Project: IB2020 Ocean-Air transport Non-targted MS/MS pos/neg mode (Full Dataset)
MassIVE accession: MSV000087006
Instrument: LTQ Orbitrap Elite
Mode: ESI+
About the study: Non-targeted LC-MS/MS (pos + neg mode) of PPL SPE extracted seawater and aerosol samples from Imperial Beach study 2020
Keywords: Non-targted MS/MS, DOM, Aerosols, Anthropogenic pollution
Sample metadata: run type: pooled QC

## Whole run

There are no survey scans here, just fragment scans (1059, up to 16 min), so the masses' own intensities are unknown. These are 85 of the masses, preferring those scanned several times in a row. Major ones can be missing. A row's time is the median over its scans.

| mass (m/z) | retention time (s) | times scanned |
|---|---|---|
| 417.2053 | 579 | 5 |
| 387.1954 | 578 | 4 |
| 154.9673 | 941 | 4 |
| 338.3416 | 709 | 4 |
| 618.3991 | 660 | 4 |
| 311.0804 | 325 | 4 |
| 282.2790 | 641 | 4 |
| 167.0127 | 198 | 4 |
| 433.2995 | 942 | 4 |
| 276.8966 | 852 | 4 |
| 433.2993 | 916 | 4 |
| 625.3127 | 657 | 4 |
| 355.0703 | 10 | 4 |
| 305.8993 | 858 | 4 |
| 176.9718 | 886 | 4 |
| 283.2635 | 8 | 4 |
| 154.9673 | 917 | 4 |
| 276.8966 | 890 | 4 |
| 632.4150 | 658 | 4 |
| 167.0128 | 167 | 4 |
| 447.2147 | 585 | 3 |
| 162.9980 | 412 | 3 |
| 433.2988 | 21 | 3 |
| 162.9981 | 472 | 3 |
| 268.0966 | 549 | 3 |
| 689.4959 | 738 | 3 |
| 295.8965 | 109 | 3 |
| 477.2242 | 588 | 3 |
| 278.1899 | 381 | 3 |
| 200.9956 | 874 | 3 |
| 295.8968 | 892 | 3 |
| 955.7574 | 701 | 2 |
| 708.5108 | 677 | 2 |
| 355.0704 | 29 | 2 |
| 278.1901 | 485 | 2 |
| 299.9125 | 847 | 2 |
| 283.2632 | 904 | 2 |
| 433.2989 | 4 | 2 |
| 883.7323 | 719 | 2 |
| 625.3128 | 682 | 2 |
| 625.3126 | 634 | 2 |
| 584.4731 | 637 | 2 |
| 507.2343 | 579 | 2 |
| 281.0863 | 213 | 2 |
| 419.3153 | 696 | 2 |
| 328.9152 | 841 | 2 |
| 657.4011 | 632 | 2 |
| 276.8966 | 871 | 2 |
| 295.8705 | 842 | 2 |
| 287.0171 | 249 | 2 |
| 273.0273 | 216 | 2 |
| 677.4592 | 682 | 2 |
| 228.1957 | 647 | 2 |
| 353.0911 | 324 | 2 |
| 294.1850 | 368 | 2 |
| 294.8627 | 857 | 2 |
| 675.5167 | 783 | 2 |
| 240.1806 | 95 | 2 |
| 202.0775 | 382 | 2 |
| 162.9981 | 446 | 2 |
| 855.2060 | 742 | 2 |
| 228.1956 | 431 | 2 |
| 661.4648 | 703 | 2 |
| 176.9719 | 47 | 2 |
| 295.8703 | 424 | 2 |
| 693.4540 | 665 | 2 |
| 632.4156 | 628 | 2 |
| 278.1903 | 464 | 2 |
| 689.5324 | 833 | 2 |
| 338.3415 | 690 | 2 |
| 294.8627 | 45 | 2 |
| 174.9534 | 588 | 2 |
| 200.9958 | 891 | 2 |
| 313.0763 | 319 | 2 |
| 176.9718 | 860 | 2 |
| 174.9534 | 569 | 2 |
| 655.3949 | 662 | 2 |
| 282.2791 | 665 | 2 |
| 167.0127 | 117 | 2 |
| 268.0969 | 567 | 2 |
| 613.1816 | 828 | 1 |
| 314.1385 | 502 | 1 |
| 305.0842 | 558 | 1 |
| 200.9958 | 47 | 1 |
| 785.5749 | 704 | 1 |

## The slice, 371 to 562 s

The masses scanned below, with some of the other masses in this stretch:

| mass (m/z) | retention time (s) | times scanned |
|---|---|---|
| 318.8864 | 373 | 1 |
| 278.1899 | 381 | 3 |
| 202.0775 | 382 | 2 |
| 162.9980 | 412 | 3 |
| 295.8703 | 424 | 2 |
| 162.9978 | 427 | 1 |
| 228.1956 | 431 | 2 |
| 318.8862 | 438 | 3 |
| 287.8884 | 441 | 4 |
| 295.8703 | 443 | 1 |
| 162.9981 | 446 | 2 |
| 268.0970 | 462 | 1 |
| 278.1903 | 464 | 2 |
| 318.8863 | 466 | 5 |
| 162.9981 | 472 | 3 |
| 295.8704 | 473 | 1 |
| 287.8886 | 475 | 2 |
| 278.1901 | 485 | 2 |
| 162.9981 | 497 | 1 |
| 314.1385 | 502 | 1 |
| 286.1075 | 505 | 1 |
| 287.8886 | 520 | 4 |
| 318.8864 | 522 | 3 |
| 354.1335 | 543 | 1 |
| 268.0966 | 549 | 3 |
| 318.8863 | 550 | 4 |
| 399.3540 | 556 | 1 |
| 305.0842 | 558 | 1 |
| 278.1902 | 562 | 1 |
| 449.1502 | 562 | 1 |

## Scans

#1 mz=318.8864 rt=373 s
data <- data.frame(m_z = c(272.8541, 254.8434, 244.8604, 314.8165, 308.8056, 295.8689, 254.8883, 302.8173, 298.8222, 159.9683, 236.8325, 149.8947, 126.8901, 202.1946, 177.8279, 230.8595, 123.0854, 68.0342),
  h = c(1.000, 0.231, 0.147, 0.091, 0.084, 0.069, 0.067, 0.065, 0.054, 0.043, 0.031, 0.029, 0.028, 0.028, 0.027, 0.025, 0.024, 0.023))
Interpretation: Likely inorganic or metal-containing ion. (p = 0.80)

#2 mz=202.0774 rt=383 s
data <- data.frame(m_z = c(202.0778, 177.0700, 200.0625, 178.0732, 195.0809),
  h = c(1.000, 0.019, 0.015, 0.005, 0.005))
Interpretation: Likely calcium adduct ion: CaC10H14N2+. (p = 0.77)

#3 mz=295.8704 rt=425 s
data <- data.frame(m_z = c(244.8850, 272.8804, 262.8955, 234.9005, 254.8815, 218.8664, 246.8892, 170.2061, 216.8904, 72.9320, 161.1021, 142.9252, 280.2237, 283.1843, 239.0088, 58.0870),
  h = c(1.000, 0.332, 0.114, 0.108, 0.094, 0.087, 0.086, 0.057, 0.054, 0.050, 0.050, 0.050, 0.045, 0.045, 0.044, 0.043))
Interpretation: Likely inorganic or metal-containing ion. (p = 0.80)

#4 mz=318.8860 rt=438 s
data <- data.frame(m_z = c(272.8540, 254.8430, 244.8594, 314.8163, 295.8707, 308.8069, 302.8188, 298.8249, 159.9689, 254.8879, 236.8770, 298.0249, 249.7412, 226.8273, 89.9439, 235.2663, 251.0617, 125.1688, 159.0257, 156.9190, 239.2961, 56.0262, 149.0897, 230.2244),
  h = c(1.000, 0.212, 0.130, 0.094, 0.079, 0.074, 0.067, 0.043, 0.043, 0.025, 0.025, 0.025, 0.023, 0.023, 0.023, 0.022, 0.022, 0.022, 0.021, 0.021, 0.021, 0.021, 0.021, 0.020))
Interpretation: Likely inorganic or metal-containing ion. (p = 0.80)

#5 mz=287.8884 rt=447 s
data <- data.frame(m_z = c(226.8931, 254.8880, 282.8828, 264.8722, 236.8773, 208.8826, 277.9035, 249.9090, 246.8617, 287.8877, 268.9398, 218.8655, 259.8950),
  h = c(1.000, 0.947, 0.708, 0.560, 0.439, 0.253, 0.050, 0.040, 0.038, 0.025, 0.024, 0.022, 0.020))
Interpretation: Likely inorganic or metal-containing ion. (p = 0.80)

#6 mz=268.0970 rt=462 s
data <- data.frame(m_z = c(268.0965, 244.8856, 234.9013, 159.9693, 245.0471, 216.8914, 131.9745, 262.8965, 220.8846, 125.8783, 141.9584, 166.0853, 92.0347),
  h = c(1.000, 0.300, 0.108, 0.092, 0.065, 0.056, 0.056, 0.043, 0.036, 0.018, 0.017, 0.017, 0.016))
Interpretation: Best ion formula, uncertain: C16H14NO3+. This scan alone may not settle the call.

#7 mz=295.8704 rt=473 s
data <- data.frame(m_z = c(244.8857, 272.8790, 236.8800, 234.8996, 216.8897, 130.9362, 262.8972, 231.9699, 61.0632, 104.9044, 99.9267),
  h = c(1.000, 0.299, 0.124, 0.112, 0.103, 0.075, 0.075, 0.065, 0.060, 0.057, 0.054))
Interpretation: Likely inorganic or metal-containing ion. (p = 0.80)

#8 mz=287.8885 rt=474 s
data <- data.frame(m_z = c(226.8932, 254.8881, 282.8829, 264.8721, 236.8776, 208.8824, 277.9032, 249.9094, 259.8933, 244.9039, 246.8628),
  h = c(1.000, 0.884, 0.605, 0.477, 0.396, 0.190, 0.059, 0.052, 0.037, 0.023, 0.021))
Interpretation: Likely inorganic or metal-containing ion. (p = 0.80)

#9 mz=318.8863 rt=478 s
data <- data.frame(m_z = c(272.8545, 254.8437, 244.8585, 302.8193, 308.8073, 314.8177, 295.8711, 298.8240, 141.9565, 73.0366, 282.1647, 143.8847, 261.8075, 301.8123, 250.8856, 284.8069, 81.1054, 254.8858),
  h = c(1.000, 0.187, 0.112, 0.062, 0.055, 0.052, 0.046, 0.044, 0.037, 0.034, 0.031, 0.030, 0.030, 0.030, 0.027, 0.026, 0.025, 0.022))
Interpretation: Likely inorganic or metal-containing ion. (p = 0.80)

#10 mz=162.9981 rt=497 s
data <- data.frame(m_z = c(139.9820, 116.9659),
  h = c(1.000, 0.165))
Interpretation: Likely inorganic or metal-containing ion. This scan alone may not settle the call. (p = 0.50)

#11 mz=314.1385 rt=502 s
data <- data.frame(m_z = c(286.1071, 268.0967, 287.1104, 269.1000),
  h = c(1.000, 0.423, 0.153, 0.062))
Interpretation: [M+H]+ of C18H19NO4, probably Coumarin 314, CCOC(=O)c1cc2cc3c4c(c2oc1=O)CCCN4CCC3. (p = 0.86).
Assigned peaks:
- 268.0967: C16H14NO3+
- 286.1071: C16H16NO4+
Chance of each structure for C18H19NO4 [M+H]+:
- Coumarin 314, CCOC(=O)c1cc2cc3c4c(c2oc1=O)CCCN4CCC3 (86%)
- none of these (14%)

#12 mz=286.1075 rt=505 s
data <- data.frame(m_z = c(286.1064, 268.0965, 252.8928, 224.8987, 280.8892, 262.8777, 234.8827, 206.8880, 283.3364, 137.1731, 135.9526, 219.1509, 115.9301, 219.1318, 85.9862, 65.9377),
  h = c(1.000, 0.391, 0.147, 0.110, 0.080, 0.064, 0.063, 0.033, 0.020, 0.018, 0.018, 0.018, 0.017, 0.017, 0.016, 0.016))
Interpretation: C16H16NO4+; most likely C16H15NO4 as [M+H]+. No structure assigned.

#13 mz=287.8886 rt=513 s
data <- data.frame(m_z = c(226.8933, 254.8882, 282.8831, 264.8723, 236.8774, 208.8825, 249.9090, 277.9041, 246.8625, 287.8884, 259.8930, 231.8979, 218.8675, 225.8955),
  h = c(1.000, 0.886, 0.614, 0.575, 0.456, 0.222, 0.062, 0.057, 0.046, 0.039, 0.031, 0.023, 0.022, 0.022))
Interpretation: Likely inorganic or metal-containing ion. (p = 0.80)

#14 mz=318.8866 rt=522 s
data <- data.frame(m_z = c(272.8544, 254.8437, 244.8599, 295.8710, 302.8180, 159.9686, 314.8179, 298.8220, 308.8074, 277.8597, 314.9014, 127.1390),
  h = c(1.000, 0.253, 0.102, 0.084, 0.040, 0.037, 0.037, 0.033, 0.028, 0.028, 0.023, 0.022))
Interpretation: Likely inorganic or metal-containing ion. (p = 0.80)

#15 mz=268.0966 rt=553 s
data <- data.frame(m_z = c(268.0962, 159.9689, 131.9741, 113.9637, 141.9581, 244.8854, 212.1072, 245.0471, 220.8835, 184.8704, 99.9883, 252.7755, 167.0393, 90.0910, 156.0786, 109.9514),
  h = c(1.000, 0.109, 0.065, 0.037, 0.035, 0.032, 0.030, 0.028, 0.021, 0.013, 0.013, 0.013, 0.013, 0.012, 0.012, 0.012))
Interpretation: Best ion formula, uncertain: C16H14NO3+. This scan alone may not settle the call.

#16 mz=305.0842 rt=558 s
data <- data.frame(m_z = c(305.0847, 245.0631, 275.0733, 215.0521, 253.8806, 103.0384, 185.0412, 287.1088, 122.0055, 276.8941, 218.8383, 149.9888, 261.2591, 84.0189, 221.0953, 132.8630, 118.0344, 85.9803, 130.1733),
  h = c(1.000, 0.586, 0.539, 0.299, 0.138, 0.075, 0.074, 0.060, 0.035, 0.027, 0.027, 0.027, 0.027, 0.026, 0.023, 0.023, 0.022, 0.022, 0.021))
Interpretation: Best ion formula, uncertain: C10H18NaO9+. (p = 0.62).
Assigned peaks:
- 103.0384: C4H7O3+
- 185.0412: C6H10NaO5+
- 215.0521: C7H12NaO6+
- 245.0631: C8H14NaO7+
- 275.0733: C9H16NaO8+
- 305.0847: precursor

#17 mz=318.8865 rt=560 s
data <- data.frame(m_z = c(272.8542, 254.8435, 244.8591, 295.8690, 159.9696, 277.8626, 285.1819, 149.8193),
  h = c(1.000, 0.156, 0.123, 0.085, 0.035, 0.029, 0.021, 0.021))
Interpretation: Likely inorganic or metal-containing ion. (p = 0.80)

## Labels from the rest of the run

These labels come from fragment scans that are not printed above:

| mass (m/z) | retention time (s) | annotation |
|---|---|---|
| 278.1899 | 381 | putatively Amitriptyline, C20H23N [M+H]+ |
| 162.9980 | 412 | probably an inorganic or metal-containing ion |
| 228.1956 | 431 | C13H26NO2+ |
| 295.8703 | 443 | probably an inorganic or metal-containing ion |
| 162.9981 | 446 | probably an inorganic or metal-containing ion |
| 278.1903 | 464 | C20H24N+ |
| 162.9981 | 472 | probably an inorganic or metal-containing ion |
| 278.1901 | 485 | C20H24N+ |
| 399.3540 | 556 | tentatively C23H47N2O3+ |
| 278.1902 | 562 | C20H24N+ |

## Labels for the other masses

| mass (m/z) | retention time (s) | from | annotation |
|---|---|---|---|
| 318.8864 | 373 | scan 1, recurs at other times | probably an inorganic or metal-containing ion (perhaps background, or a peak's tail) |
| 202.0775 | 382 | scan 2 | probably a calcium adduct ion |
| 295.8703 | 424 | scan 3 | probably an inorganic or metal-containing ion |
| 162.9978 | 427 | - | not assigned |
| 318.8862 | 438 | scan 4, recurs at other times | probably an inorganic or metal-containing ion (perhaps background, or a peak's tail) |
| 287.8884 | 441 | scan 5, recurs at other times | probably an inorganic or metal-containing ion (perhaps background, or a peak's tail) |
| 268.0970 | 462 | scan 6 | tentatively C16H14NO3+ |
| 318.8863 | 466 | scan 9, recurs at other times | probably an inorganic or metal-containing ion (perhaps background, or a peak's tail) |
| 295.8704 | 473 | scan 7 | probably an inorganic or metal-containing ion |
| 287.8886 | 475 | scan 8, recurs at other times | probably an inorganic or metal-containing ion (perhaps background, or a peak's tail) |
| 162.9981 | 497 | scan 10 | probably an inorganic or metal-containing ion |
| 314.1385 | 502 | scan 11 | likely Coumarin 314, C18H19NO4 [M+H]+, usually a lab contaminant |
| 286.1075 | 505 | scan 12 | probably C16H15NO4 [M+H]+ |
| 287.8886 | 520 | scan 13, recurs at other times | probably an inorganic or metal-containing ion (perhaps background, or a peak's tail) |
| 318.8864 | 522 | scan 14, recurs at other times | probably an inorganic or metal-containing ion (perhaps background, or a peak's tail) |
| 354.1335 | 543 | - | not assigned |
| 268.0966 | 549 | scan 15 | tentatively C16H14NO3+ |
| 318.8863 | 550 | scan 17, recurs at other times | probably an inorganic or metal-containing ion (perhaps background, or a peak's tail) |
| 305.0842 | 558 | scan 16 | tentatively C10H18NaO9+ |
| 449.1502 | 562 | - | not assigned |